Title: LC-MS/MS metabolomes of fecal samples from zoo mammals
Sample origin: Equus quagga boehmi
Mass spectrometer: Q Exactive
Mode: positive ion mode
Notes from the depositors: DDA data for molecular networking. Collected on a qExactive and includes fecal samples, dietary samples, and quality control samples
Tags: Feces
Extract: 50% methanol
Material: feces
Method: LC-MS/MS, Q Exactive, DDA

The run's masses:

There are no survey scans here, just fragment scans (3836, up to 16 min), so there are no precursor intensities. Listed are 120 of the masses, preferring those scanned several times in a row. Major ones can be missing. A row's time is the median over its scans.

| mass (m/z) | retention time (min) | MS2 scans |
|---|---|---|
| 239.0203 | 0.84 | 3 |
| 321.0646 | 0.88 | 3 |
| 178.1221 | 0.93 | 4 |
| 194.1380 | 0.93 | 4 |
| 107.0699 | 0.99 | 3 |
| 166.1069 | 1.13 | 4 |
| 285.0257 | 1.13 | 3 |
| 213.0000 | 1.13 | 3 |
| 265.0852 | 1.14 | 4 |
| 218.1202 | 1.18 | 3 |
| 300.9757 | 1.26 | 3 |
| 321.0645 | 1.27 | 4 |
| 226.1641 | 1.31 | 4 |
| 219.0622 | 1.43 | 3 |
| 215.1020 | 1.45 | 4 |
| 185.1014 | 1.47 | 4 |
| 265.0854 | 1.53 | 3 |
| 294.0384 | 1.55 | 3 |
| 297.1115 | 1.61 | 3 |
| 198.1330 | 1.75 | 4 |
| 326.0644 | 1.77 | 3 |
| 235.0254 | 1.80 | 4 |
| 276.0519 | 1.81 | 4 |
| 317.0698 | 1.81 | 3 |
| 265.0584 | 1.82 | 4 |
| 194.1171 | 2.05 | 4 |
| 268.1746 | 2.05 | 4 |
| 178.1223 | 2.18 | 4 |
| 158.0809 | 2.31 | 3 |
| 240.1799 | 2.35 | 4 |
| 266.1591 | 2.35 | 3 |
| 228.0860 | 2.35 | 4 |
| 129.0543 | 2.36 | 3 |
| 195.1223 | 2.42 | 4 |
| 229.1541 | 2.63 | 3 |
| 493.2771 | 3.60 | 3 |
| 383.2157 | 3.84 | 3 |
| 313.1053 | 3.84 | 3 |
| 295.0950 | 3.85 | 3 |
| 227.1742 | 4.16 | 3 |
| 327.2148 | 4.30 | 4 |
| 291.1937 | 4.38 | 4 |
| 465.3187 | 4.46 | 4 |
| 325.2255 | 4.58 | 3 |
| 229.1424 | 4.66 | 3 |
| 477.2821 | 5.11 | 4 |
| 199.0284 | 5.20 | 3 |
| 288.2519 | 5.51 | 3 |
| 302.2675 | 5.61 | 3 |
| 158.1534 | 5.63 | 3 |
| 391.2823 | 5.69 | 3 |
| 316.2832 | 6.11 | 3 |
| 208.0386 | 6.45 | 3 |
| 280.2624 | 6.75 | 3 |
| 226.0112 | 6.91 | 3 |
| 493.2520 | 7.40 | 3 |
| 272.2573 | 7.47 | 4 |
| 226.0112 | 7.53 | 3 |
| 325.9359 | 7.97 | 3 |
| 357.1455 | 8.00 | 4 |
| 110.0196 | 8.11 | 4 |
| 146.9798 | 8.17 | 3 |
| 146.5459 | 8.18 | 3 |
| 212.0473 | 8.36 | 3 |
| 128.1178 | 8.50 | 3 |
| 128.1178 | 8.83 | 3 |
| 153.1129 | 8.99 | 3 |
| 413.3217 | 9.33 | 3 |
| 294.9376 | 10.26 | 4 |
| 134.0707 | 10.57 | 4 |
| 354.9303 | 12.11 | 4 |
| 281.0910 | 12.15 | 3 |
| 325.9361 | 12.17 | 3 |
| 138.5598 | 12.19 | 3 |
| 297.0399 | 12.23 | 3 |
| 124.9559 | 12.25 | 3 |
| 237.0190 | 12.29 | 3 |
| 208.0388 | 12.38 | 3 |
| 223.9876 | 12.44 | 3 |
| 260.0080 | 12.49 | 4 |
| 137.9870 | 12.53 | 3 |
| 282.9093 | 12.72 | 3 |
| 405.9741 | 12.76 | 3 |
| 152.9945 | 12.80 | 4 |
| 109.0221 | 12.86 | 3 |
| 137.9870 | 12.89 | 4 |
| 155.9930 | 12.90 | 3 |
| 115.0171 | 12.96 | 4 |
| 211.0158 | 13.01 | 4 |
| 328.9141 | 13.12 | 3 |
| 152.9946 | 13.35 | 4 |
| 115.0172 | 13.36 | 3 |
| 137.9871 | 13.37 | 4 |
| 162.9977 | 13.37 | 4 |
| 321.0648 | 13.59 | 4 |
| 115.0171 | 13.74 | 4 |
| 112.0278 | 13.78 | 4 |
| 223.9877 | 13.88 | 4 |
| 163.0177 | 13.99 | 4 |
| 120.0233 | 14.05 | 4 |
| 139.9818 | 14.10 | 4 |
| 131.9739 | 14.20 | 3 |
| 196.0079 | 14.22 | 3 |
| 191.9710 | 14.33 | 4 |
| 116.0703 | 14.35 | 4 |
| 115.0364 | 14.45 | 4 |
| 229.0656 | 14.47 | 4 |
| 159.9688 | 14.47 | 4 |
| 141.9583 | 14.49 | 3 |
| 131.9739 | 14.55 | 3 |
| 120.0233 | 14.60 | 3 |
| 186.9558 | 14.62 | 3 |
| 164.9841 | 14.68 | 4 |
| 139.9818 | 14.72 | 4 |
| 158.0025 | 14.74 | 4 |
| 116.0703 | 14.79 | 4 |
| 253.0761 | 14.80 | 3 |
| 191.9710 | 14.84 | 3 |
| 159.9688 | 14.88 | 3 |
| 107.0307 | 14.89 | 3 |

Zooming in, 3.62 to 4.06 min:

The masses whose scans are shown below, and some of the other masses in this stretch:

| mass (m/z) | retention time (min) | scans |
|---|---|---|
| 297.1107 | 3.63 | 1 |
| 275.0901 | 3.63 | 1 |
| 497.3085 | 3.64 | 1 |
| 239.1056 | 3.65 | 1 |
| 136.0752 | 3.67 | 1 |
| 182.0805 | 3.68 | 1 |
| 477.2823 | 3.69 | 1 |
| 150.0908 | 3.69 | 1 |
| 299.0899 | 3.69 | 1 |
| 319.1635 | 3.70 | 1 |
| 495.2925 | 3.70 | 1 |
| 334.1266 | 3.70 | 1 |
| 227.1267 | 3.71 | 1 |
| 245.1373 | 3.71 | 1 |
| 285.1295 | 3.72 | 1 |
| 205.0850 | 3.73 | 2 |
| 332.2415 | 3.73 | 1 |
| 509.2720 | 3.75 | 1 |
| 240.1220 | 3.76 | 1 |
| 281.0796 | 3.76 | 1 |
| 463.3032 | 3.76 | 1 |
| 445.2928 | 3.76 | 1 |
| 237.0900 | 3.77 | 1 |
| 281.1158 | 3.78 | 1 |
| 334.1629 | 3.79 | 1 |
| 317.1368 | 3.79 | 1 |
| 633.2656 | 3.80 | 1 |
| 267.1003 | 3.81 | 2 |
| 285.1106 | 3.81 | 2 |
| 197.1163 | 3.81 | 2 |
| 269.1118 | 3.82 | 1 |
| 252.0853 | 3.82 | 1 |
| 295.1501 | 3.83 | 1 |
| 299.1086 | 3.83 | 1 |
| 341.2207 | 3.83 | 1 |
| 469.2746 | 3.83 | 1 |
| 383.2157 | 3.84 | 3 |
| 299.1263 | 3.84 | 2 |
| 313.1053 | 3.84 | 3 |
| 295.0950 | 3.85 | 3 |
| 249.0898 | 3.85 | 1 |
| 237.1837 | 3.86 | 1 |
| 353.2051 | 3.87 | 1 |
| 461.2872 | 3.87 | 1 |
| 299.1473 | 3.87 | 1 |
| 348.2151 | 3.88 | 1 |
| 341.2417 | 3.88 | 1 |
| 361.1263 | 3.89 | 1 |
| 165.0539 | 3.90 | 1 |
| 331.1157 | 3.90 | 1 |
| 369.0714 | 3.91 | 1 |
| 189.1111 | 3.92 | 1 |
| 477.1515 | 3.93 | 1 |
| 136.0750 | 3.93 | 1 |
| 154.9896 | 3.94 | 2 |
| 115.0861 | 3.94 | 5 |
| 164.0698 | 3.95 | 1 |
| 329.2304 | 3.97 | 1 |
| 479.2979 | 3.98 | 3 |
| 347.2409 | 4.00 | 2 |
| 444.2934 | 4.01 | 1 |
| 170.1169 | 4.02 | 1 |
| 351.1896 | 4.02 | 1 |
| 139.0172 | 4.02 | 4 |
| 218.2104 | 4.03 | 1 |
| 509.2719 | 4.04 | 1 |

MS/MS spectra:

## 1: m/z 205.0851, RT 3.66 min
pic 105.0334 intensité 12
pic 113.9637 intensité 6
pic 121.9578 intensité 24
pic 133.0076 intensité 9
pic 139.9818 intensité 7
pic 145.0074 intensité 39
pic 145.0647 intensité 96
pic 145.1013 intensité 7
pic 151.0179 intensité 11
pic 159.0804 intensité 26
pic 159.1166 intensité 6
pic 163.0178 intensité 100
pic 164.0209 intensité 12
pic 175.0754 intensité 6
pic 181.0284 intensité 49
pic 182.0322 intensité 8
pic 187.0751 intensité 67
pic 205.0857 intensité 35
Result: Ion C12H13O3+, likely [M+H]+ of C12H12O3; structure open.

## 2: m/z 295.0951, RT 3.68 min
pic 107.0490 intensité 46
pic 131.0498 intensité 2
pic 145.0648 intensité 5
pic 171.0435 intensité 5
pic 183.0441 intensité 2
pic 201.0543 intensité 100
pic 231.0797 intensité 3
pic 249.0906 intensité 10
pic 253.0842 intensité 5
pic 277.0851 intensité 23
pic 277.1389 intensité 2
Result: Ion C18H15O4+, likely [M+H]+ of C18H14O4; structure open.
Annotated peaks:
  277.0851 = C18H13O3+ (H2O lost)
  249.0906 = C17H13O2+ (CH2O2 lost)
  201.0543 = C12H9O3+ (C6H6O lost)
  171.0435 = C11H7O2+
  145.0648 = C10H9O+
  107.0490 = C7H7O+

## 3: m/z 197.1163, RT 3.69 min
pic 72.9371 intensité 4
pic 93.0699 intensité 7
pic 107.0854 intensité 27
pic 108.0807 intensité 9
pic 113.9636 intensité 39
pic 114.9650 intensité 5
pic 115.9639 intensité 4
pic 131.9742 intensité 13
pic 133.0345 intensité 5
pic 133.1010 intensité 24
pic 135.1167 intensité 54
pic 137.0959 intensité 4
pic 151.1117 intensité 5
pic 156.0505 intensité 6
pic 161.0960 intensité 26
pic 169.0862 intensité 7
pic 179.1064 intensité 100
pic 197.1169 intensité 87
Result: Likely Loliolide, CC1(C)CC(O)CC2(C)OC(=O)C=C12 (C11H16O3, [M+H]+). Likely class: Benzofurans.
Annotated peaks:
  197.1169 = C11H17O3+ precursor
  179.1064 = C11H15O2+ (H2O lost)
  169.0862 = C9H13O3+ (C2H4 lost)
  161.0960 = C11H13O+ (2 H2O lost)
  151.1117 = C10H15O+ (CH2O2 lost)
  135.1167 = C10H15+ (CH2O3 lost)
  133.1010 = C10H13+ (CH2O2 + H2O lost)
  107.0854 = C8H11+ (C3H6O3 lost)
  93.0699 = C7H9+
Possible structures for C11H16O3 [M+H]+ (probability):
  Loliolide, CC1(C)CC(O)CC2(C)OC(=O)C=C12 82%
  not listed 18%

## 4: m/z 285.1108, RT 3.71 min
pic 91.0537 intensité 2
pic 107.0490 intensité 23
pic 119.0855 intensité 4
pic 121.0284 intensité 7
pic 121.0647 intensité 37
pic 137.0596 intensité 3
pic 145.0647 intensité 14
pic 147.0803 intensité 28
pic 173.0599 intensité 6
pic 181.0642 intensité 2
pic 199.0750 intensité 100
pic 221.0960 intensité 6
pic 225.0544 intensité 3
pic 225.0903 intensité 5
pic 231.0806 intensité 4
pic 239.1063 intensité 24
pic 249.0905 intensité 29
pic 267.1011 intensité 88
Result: Ion C17H17O4+, likely [M+H]+ of C17H16O4; structure open.
Annotated peaks:
  267.1011 = C17H15O3+ (H2O lost)
  249.0905 = C17H13O2+ (2 H2O lost)
  239.1063 = C16H15O2+ (CH2O2 lost)
  225.0903 = C15H13O2+ (C2H4O2 lost)
  221.0960 = C16H13O+ (CH2O2 + H2O lost)
  199.0750 = C13H11O2+ (C4H6O2 lost)
  173.0599 = C11H9O2+
  147.0803 = C10H11O+
  145.0647 = C10H9O+
  121.0647 = C8H9O+
  121.0284 = C7H5O2+
  107.0490 = C7H7O+

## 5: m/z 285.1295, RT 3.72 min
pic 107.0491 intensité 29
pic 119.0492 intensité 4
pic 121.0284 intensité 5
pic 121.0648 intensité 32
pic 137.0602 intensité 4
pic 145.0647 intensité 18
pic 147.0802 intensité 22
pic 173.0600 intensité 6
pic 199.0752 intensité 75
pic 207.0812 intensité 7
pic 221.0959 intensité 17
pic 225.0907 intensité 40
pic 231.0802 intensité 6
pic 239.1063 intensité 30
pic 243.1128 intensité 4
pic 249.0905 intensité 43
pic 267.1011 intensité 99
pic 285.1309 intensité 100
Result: Probably not a sample metabolite as such: calcium adduct ion, CaC12H25N2OS+.

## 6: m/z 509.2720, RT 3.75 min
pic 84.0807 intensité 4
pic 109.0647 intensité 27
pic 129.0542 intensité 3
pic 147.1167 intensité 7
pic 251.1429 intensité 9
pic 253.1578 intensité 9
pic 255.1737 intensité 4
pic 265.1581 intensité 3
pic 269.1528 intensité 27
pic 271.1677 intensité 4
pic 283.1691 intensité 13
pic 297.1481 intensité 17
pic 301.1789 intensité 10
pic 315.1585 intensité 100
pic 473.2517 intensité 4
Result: Fragments with one fitting formula: 147.1167 C11H15+, 109.0647 C7H9O+.

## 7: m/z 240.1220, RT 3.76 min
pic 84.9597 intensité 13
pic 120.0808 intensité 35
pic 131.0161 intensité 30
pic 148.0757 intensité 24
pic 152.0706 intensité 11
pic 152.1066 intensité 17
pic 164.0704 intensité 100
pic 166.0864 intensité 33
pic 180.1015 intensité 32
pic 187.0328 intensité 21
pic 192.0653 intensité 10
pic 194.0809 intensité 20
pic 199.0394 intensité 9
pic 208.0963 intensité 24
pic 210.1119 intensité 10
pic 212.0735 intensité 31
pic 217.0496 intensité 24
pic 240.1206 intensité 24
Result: Ion C12H18NO4+, likely [M+H]+ of C12H17NO4; structure open.
Annotated peaks:
  240.1206 = C12H18NO4+ precursor
  210.1119 = C11H16NO3+ (CH2O lost)
  208.0963 = C11H14NO3+ (CH4O lost)
  194.0809 = C10H12NO3+ (C2H6O lost)
  192.0653 = C10H10NO3+
  180.1015 = C10H14NO2+ (C2H4O2 lost)
  166.0864 = C9H12NO2+ (C3H6O2 lost)
  164.0704 = C9H10NO2+ (C3H8O2 lost)
  152.1066 = C9H14NO+ (C3H4O3 lost)
  152.0706 = C8H10NO2+ (C4H8O2 lost)
  148.0757 = C9H10NO+ (C3H8O3 lost)
  120.0808 = C8H10N+

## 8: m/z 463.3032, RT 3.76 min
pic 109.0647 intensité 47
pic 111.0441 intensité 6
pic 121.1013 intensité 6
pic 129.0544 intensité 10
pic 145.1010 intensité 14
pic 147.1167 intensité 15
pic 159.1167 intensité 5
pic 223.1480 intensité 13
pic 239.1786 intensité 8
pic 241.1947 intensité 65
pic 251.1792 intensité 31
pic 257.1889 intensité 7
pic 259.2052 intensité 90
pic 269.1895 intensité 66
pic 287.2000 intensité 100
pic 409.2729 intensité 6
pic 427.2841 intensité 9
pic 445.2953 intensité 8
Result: Composition C27H43O6+; not identified further.
Annotated peaks:
  445.2953 = C27H41O5+ (H2O lost)
  427.2841 = C27H39O4+ (2 H2O lost)
  409.2729 = C27H37O3+ (3 H2O lost)
  287.2000 = C19H27O2+
  269.1895 = C19H25O+
  259.2052 = C18H27O+
  257.1889 = C18H25O+
  251.1792 = C19H23+
  241.1947 = C18H25+
  239.1786 = C18H23+
  223.1480 = C17H19+
  159.1167 = C12H15+
  147.1167 = C11H15+
  145.1010 = C11H13+
  129.0544 = C6H9O3+
  121.1013 = C9H13+
  111.0441 = C6H7O2+
  109.0647 = C7H9O+

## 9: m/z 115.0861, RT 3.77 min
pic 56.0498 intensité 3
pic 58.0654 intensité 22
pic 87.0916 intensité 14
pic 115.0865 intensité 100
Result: [M+H]+ of C5H10N2O; best candidate, uncertain: 1,3-Dimethyl-2-imidazolidinone, CN1CCN(C)C1=O.
Annotated peaks:
  115.0865 = C5H11N2O+ precursor
  87.0916 = C4H11N2+ (CO lost)
  58.0654 = C3H8N+ (C2H3NO lost)
  56.0498 = C3H6N+ (C2H5NO lost)
Possible structures for C5H10N2O [M+H]+ (probability):
  1,3-Dimethyl-2-imidazolidinone, CN1CCN(C)C1=O 68%
  1-methylpiperazin-2-one, CN1CCNCC1=O 7%
  not listed 25%

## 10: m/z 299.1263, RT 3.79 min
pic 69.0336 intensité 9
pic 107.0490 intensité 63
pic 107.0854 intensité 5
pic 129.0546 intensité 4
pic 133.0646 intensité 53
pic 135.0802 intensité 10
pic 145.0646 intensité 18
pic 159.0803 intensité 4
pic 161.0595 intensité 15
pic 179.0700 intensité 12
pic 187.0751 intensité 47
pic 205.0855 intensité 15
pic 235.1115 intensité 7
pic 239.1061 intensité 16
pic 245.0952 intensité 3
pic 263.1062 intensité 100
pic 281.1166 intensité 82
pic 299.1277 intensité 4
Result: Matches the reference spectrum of Enterolactone. Formula C18H18O4, ion [M+H]+, structure c1(O)cccc(CC2C(=O)OCC2Cc2cccc(O)c2)c1. Belongs to Lignans, neolignans and related compounds > Furanoid lignans.
Annotated peaks:
  299.1277 = C18H19O4+ precursor
  281.1166 = C18H17O3+ (H2O lost)
  263.1062 = C18H15O2+ (2 H2O lost)
  239.1061 = C16H15O2+ (C2H4O2 lost)
  235.1115 = C17H15O+ (CH2O2 + H2O lost)
  205.0855 = C12H13O3+ (C6H6O lost)
  187.0751 = C12H11O2+
  179.0700 = C10H11O3+
  161.0595 = C10H9O2+
  159.0803 = C11H11O+
  145.0646 = C10H9O+
  133.0646 = C9H9O+
  107.0490 = C7H7O+

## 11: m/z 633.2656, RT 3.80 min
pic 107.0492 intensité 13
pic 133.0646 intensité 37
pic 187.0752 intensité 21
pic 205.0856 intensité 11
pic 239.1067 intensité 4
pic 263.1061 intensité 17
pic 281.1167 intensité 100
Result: Candidate ion formulas, none certain: C35H38N4NaO6+, score 0.12. Fragments with one fitting formula: 107.0492 C7H7O+.

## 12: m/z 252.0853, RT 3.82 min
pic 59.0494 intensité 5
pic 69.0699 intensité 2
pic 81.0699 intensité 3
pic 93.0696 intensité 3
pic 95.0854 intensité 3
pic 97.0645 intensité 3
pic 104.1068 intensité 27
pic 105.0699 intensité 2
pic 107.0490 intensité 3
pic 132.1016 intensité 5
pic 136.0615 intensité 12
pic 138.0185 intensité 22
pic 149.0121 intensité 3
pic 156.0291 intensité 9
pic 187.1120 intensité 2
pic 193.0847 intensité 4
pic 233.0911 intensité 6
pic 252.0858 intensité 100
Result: Best ion formula, uncertain: C12H14NO5+. This ion alone may not settle the call.

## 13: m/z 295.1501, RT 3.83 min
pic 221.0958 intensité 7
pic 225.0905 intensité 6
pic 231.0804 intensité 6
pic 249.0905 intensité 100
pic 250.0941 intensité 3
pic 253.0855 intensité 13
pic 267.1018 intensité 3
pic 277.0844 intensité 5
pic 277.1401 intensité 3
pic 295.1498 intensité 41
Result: Best ion formula, uncertain: C14H24NaO5+. This scan alone may not settle the call. Some main peaks are unassigned, so the spectrum may be mixed.

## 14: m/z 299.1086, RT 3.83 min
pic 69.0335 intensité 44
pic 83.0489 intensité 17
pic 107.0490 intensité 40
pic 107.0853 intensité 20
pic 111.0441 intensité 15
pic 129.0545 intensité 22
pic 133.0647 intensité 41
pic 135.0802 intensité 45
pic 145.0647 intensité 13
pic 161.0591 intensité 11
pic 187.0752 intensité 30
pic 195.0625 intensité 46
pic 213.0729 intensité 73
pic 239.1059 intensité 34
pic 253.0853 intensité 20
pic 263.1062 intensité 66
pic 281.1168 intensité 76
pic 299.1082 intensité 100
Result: Ion C12H20NaO7+, likely [M+Na]+ of C12H20O7; structure open.
Annotated peaks:
  299.1082 = C12H20NaO7+ precursor
  213.0729 = C8H14NaO5+ (C4H6O2 lost)
  195.0625 = C8H12NaO4+
  161.0591 = C10H9O2+
  145.0647 = C10H9O+
  135.0802 = C9H11O+
  133.0647 = C9H9O+
  129.0545 = C6H9O3+
  111.0441 = C6H7O2+
  107.0853 = C8H11+
  107.0490 = C7H7O+
  83.0489 = C5H7O+
  69.0335 = C4H5O+
Possible structures for C12H20O7 [M+Na]+ (probability):
  3R-[3R-(3R-Hydroxybutyryloxy)-butyryloxy)buteric acid, CC(O)CC(=O)OC(C)CC(=O)OC(C)CC(=O)O 44%
  2-[3-(4-hydroxybutanoyloxy)butanoyloxy]butanoic acid, CCC(OC(=O)CC(C)OC(=O)CCCO)C(=O)O 4%
  not listed 52%

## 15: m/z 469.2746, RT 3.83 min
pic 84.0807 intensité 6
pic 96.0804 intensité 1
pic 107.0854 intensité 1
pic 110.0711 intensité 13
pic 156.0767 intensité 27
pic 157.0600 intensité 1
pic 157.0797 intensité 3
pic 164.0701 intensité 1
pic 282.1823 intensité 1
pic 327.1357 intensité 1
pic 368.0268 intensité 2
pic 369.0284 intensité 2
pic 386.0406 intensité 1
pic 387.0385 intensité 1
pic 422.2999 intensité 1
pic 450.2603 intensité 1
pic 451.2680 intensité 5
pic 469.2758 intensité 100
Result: Best ion formula, uncertain: C21H37N6O6+. The call may need more than this one scan.
Annotated peaks:
  469.2758 = C21H37N6O6+ precursor
  156.0767 = C6H10N3O2+
  110.0711 = C5H8N3+
  84.0807 = C5H10N+
Possible structures for C21H36N6O6 [M+H]+ (probability):
  CC(NC(=O)C1CCCN1)C(=O)NCC(=O)N1CCCC1C(=O)NC(CCCCN)C(=O)O (in silico) 12%
  not listed 88%

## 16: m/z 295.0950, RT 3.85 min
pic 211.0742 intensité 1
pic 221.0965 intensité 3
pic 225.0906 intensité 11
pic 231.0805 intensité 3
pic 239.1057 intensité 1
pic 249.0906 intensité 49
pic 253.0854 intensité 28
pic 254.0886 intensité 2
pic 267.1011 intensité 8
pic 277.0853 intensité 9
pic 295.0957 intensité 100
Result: Composition C18H15O4+; not identified further.
Annotated peaks:
  295.0957 = C18H15O4+ precursor
  277.0853 = C18H13O3+ (H2O lost)
  267.1011 = C17H15O3+ (CO lost)
  253.0854 = C16H13O3+ (C2H2O lost)
  249.0906 = C17H13O2+ (CH2O2 lost)
  231.0805 = C17H11O+ (CH2O2 + H2O lost)
  225.0906 = C15H13O2+ (C3H2O2 lost)
  221.0965 = C16H13O+ (C2H2O3 lost)

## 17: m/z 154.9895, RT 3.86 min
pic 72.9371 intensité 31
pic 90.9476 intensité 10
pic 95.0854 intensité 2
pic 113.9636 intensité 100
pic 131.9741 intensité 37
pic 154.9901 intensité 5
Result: Reads as inorganic or metal-containing ion.

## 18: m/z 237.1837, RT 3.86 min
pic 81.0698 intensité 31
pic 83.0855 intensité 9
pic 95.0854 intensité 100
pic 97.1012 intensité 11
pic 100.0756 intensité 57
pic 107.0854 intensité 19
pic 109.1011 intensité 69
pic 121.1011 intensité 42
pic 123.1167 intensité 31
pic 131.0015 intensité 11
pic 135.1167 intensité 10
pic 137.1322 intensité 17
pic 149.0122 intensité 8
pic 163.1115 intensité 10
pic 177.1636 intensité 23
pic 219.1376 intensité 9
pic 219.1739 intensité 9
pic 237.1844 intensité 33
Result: Ion C15H25O2+, likely [M+H]+ of C15H24O2; structure open.
Annotated peaks:
  237.1844 = C15H25O2+ precursor
  219.1739 = C15H23O+ (H2O lost)
  177.1636 = C13H21+ (C2H4O2 lost)
  163.1115 = C11H15O+ (C4H10O lost)
  137.1322 = C10H17+
  135.1167 = C10H15+
  123.1167 = C9H15+
  121.1011 = C9H13+
  109.1011 = C8H13+
  107.0854 = C8H11+
  97.1012 = C7H13+
  95.0854 = C7H11+
  83.0855 = C6H11+
  81.0698 = C6H9+

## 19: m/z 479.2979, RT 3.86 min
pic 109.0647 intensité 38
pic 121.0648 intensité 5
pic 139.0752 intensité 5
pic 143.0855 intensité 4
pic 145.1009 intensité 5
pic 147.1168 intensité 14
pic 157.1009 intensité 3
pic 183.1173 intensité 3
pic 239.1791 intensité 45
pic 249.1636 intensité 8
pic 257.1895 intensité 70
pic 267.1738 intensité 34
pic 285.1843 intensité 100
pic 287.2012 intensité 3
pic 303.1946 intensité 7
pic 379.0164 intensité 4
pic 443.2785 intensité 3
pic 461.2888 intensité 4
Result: Composition C27H43O7+; not identified further.
Annotated peaks:
  303.1946 = C19H27O3+
  285.1843 = C19H25O2+
  257.1895 = C18H25O+
  249.1636 = C19H21+
  239.1791 = C18H23+
  147.1168 = C11H15+
  145.1009 = C11H13+
  139.0752 = C8H11O2+
  121.0648 = C8H9O+
  109.0647 = C7H9O+

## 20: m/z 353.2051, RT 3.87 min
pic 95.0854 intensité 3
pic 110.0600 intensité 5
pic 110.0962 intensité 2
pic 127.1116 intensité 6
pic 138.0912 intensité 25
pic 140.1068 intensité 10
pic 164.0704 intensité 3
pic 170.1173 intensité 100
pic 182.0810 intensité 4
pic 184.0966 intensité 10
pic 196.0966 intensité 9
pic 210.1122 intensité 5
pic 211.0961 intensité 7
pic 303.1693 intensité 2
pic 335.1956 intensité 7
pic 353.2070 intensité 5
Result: Best ion formula, uncertain: C18H29N2O5+. This scan alone may not settle the call.
Annotated peaks:
  353.2070 = C18H29N2O5+ precursor
  335.1956 = C18H27N2O4+ (H2O lost)
  211.0961 = C11H15O4+
  210.1122 = C11H16NO3+
  196.0966 = C10H14NO3+
  184.0966 = C9H14NO3+
  170.1173 = C9H16NO2+
  140.1068 = C8H14NO+
  138.0912 = C8H12NO+
  127.1116 = C8H15O+
  110.0600 = C6H8NO+

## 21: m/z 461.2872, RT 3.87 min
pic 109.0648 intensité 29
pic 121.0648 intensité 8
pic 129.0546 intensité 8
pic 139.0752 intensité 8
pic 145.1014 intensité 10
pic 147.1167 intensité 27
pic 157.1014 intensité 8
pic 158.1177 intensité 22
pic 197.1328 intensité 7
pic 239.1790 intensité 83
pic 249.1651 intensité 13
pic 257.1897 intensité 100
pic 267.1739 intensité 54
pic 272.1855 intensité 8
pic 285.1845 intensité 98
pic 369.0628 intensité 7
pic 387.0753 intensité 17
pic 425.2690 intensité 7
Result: Composition C27H41O6+; not identified further.
Annotated peaks:
  425.2690 = C27H37O4+ (2 H2O lost)
  285.1845 = C19H25O2+
  267.1739 = C19H23O+
  257.1897 = C18H25O+
  239.1790 = C18H23+
  197.1328 = C15H17+
  157.1014 = C12H13+
  147.1167 = C11H15+
  145.1014 = C11H13+
  139.0752 = C8H11O2+
  129.0546 = C6H9O3+
  121.0648 = C8H9O+
  109.0648 = C7H9O+

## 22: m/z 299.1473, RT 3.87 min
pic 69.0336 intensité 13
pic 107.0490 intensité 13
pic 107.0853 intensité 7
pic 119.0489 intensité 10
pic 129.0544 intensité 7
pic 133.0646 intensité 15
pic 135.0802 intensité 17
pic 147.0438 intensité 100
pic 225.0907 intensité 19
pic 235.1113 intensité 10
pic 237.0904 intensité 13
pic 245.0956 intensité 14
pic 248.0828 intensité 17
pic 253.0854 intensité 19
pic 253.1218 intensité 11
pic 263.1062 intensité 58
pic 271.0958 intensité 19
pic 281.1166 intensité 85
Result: Composition C15H23O6+; not identified further. This scan alone may not settle the call. Some main peaks are unassigned, so the spectrum may be mixed.

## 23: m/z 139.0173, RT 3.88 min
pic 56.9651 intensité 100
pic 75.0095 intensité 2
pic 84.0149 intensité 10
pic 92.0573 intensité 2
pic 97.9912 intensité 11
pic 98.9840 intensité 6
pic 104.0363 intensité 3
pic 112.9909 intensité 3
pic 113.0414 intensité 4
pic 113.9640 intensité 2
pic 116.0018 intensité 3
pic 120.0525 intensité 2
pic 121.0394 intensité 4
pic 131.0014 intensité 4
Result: Probably not a sample metabolite as such: calcium adduct ion, CaC4H7N2O+.

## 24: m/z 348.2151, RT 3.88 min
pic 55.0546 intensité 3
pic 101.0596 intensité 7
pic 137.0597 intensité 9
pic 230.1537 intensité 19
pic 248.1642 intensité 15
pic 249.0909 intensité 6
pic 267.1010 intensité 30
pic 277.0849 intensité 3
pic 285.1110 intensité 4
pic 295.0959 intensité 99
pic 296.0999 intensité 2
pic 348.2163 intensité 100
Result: Best ion formula, uncertain: C20H30NO4+. This scan alone may not settle the call.

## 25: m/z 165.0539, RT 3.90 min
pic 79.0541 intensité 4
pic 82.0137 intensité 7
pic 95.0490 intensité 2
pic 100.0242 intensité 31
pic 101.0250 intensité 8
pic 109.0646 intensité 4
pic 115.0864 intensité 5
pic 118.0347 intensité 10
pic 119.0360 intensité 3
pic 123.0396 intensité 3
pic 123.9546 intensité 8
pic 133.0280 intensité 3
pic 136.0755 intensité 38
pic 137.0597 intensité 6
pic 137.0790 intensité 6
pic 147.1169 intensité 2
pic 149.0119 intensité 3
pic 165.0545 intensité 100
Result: Composition C9H9O3+; not identified further. This ion alone may not settle the call.

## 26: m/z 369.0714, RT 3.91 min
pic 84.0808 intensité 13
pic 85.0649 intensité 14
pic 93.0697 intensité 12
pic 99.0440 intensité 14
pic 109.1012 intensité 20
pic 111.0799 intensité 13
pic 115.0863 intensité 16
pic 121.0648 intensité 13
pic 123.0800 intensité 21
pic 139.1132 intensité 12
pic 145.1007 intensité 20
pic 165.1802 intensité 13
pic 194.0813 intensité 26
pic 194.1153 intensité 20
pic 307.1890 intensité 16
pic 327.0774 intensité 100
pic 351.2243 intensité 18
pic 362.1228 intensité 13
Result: Fragments with one fitting formula: 145.1007 C11H13+, 123.0800 C8H11O+, 121.0648 C8H9O+, 115.0863 C5H11N2O+, 109.1012 C8H13+, 99.0440 C5H7O2+, 93.0697 C7H9+, 85.0649 C5H9O+, 84.0808 C5H10N+.

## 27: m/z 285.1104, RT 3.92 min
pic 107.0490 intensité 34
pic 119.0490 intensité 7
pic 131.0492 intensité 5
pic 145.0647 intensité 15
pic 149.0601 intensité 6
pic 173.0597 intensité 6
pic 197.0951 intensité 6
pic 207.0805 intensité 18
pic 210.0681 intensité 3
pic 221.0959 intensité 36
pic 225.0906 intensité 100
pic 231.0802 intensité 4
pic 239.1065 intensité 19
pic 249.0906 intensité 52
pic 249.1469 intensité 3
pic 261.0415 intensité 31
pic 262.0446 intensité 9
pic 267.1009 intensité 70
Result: Ion C17H17O4+, likely [M+H]+ of C17H16O4; structure open.
Annotated peaks:
  267.1009 = C17H15O3+ (H2O lost)
  249.0906 = C17H13O2+ (2 H2O lost)
  239.1065 = C16H15O2+ (CH2O2 lost)
  225.0906 = C15H13O2+ (C2H4O2 lost)
  221.0959 = C16H13O+ (CH2O2 + H2O lost)
  207.0805 = C15H11O+ (C2H6O3 lost)
  197.0951 = C14H13O+ (C3H4O3 lost)
  173.0597 = C11H9O2+
  149.0601 = C9H9O2+
  145.0647 = C10H9O+
  131.0492 = C9H7O+
  119.0490 = C8H7O+
  107.0490 = C7H7O+

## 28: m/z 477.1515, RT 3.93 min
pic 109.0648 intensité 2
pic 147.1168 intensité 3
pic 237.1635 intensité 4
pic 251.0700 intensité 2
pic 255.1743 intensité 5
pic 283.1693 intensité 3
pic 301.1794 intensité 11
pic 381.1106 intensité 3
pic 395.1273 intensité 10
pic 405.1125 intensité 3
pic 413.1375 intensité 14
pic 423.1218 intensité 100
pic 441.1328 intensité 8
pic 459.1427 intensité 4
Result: Ion C27H25O8+, likely [M+H]+ of C27H24O8; structure open.
Annotated peaks:
  441.1328 = C27H21O6+ (2 H2O lost)
  423.1218 = C27H19O5+ (3 H2O lost)
  413.1375 = C26H21O5+ (CH2O2 + H2O lost)
  395.1273 = C26H19O4+

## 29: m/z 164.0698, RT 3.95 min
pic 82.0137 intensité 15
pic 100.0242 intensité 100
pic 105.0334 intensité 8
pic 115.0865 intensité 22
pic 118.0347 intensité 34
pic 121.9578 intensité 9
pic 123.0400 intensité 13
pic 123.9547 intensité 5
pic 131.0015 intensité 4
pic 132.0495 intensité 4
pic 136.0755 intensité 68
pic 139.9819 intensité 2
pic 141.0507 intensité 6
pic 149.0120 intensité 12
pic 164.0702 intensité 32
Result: Composition C9H10NO2+; not identified further. This scan alone may not settle the call. Some main peaks are unassigned, so the spectrum may be mixed.

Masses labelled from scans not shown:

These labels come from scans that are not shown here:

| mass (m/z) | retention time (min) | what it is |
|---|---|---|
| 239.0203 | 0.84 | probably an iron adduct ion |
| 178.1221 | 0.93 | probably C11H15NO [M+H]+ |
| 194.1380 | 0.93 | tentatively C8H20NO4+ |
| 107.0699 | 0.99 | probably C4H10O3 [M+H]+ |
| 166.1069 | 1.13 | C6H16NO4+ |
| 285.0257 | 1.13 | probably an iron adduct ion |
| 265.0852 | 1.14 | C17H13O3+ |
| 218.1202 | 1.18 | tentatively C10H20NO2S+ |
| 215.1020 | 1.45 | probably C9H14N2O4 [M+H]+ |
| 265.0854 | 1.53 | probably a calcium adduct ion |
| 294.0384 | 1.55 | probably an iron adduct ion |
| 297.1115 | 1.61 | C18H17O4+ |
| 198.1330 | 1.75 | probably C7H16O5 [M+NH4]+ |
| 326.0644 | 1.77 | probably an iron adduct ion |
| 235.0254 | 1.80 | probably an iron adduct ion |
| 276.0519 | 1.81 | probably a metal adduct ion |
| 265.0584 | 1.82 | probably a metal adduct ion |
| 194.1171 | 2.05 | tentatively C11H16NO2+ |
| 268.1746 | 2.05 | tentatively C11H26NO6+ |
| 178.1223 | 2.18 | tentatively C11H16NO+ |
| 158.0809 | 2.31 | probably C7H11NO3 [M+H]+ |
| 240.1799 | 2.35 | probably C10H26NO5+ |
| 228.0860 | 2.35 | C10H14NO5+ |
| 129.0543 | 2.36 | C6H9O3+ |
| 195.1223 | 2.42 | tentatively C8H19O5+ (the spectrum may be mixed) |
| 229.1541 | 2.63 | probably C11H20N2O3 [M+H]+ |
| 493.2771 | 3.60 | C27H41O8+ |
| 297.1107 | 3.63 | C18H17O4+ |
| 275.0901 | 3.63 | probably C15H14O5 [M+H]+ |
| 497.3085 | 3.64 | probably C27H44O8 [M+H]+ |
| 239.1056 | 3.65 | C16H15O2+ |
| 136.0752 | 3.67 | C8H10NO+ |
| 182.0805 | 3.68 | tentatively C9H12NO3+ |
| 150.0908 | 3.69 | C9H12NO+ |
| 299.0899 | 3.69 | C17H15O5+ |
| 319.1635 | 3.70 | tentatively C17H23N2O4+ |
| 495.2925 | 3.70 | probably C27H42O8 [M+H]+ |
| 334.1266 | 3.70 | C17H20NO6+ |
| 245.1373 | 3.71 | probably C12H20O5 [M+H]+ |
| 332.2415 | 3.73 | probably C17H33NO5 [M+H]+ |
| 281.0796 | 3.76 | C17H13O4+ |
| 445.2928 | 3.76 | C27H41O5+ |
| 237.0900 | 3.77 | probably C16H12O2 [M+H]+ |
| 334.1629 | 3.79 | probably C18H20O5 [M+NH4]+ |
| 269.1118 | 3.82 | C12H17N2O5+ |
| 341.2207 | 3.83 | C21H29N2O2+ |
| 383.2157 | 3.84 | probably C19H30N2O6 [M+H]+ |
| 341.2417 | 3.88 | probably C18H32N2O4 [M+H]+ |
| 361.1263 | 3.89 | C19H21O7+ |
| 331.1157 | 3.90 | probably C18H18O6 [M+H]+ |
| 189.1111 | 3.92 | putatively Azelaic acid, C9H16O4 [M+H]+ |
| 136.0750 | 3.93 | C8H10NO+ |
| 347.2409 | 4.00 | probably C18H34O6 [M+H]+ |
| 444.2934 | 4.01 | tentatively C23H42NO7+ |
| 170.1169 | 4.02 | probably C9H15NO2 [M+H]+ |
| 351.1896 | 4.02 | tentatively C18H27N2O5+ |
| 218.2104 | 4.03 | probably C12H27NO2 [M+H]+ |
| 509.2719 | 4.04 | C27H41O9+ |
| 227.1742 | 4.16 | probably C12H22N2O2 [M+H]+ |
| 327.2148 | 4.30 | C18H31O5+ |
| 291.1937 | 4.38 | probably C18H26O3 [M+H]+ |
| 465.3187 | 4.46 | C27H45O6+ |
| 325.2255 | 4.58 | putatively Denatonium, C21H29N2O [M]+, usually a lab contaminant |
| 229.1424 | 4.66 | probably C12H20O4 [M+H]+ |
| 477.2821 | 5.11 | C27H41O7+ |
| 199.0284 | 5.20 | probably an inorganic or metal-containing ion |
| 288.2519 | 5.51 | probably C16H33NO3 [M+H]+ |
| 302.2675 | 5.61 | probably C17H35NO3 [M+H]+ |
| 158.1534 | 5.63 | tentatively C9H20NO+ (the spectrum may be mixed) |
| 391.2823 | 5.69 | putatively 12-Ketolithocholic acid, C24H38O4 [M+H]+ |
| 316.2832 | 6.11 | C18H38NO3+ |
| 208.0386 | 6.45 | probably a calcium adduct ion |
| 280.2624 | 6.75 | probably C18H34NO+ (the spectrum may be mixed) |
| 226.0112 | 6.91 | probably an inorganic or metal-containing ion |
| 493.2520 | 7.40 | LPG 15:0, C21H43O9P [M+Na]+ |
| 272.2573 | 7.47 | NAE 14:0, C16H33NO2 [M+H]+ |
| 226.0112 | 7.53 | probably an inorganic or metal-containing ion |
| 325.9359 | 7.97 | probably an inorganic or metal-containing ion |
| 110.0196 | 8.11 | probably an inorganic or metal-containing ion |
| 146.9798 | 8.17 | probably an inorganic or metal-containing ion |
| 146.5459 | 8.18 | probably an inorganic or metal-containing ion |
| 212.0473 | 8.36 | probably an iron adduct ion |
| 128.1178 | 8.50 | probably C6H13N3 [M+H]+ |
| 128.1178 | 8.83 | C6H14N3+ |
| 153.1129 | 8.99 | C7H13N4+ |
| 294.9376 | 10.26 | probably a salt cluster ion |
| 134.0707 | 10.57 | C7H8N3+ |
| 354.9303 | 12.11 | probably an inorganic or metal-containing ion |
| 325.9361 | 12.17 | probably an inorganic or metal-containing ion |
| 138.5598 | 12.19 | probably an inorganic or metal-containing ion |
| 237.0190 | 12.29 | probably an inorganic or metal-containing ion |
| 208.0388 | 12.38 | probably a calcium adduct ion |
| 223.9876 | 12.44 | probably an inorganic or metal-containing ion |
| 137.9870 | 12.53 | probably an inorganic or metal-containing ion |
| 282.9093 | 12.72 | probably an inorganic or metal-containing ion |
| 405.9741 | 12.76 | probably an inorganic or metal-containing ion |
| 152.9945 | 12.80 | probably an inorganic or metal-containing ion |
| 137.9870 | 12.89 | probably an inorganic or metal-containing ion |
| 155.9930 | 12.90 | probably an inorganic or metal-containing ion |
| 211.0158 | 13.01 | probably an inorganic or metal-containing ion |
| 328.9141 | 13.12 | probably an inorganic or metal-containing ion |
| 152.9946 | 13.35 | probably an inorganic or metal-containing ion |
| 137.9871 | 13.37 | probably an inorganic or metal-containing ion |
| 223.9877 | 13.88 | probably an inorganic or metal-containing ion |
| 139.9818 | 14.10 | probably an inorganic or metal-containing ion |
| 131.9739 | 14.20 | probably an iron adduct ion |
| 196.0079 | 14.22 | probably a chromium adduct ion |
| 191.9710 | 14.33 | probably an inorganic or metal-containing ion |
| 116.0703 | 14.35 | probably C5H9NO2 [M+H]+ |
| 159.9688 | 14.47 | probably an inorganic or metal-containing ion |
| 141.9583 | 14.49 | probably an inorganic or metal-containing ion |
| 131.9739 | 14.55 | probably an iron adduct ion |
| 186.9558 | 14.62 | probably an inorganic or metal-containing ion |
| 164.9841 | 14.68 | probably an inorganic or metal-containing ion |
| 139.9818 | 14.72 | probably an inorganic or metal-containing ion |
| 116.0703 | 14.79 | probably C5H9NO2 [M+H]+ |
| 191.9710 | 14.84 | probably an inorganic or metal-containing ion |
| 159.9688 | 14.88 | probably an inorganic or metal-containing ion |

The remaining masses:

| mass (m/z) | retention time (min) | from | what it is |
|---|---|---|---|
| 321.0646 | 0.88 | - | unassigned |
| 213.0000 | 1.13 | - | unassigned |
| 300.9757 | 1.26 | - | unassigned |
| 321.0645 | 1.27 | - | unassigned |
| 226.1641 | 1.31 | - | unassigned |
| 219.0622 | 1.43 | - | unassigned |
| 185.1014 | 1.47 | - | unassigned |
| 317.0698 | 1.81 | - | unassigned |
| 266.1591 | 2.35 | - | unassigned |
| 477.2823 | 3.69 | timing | probably [M+H-H2O]+ of the molecule that gives 495.2925 (C27H42O8) |
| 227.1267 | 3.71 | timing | probably [M+H-H2O]+ of the molecule that gives 245.1373 (C12H20O5) |
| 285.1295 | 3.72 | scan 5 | probably a calcium adduct ion |
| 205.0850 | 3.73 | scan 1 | probably C12H12O3 [M+H]+ |
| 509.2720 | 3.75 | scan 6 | unassigned |
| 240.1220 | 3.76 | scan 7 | probably C12H17NO4 [M+H]+ |
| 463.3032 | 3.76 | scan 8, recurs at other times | C27H43O6+ (perhaps background, or a peak's tail) |
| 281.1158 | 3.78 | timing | probably [M+H-H2O]+ of the molecule that gives 299.1263 (putatively Enterolactone) |
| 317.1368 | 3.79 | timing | probably [M+H]+ of the molecule that gives 334.1629 (C18H20O5) |
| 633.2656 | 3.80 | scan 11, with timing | probably [2M+H]+ of the molecule that gives 334.1629 (C18H20O5) |
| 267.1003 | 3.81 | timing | probably [M+H-H2O]+ of the molecule that gives 285.1106 (C17H16O4) |
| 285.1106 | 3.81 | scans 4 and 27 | probably C17H16O4 [M+H]+ |
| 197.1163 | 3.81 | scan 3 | likely Loliolide, C11H16O3 [M+H]+ |
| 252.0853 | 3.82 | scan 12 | tentatively C12H14NO5+ |
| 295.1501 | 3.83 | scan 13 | tentatively C14H24NaO5+ (the spectrum may be mixed) |
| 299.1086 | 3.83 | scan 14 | probably C12H20O7 [M+Na]+ |
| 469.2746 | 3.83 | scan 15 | tentatively C21H37N6O6+ |
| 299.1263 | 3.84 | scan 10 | putatively Enterolactone, C18H18O4 [M+H]+ |
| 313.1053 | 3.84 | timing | probably [M+H-H2O]+ of the molecule that gives 331.1157 (C18H18O6) |
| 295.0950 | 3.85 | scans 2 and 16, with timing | probably [M+H-2H2O]+ of the molecule that gives 331.1157 (C18H18O6) |
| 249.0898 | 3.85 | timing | probably [M+H-2H2O]+ of the molecule that gives 285.1106 (C17H16O4) |
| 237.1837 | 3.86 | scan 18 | probably C15H24O2 [M+H]+ |
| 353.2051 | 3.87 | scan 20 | tentatively C18H29N2O5+ |
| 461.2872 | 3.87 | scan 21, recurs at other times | C27H41O6+ (perhaps background, or a peak's tail) |
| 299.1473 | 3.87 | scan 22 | probably C15H23O6+ (the spectrum may be mixed) |
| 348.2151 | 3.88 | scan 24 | tentatively C20H30NO4+ |
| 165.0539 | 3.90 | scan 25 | probably C9H9O3+ |
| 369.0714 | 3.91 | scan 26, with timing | probably [M+K]+ of the molecule that gives 331.1157 (C18H18O6) |
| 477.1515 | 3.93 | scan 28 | probably C27H24O8 [M+H]+ |
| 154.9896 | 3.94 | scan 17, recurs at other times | probably an inorganic or metal-containing ion (perhaps background, or a peak's tail) |
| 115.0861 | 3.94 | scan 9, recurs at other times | tentatively 1,3-Dimethyl-2-imidazolidinone, C5H10N2O [M+H]+ (perhaps background, or a peak's tail) |
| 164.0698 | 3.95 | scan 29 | probably C9H10NO2+ (the spectrum may be mixed) |
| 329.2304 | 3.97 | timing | probably [M+H-H2O]+ of the molecule that gives 347.2409 (C18H34O6) |
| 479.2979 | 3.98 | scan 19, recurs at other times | C27H43O7+ (perhaps background, or a peak's tail) |
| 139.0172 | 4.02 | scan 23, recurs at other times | probably a calcium adduct ion (perhaps background, or a peak's tail) |
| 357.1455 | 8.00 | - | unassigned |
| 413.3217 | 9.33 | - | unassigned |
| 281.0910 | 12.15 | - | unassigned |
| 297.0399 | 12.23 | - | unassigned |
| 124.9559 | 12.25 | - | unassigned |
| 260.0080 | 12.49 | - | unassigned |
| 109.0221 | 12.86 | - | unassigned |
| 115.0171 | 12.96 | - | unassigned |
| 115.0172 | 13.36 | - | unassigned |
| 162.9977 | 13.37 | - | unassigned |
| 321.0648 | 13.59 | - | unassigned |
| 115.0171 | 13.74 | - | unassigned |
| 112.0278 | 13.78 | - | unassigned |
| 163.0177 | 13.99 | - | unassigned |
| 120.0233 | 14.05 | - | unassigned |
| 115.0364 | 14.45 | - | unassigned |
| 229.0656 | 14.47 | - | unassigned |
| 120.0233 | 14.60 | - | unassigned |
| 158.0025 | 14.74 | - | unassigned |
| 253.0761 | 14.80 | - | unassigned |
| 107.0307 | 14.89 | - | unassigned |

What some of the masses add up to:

- At 3.70 min, 2 masses probably come from one molecule, C27H42O8: 495.2925 [M+H]+ and 477.2823 [M+H-H2O]+.
- At 3.71 min, 2 masses probably come from one molecule, C12H20O5: 245.1373 [M+H]+ and 227.1267 [M+H-H2O]+.
- At 3.79 min, 3 masses probably come from one molecule, C18H20O5: 334.1629 [M+NH4]+, 317.1368 [M+H]+ and 633.2656 [2M+H]+.
- At 3.81 min, 3 masses probably come from one molecule, C17H16O4: 285.1106 [M+H]+, 267.1003 [M+H-H2O]+ and 249.0898 [M+H-2H2O]+.
- At 3.84 min, 2 masses probably come from one molecule, putatively Enterolactone (C18H18O4): 299.1263 [M+H]+ and 281.1158 [M+H-H2O]+.
- At 3.90 min, 4 masses probably come from one molecule, C18H18O6: 331.1157 [M+H]+, 369.0714 [M+K]+, 313.1053 [M+H-H2O]+ and 295.0950 [M+H-2H2O]+.
- At 4.00 min, 2 masses probably come from one molecule, C18H34O6: 347.2409 [M+H]+ and 329.2304 [M+H-H2O]+.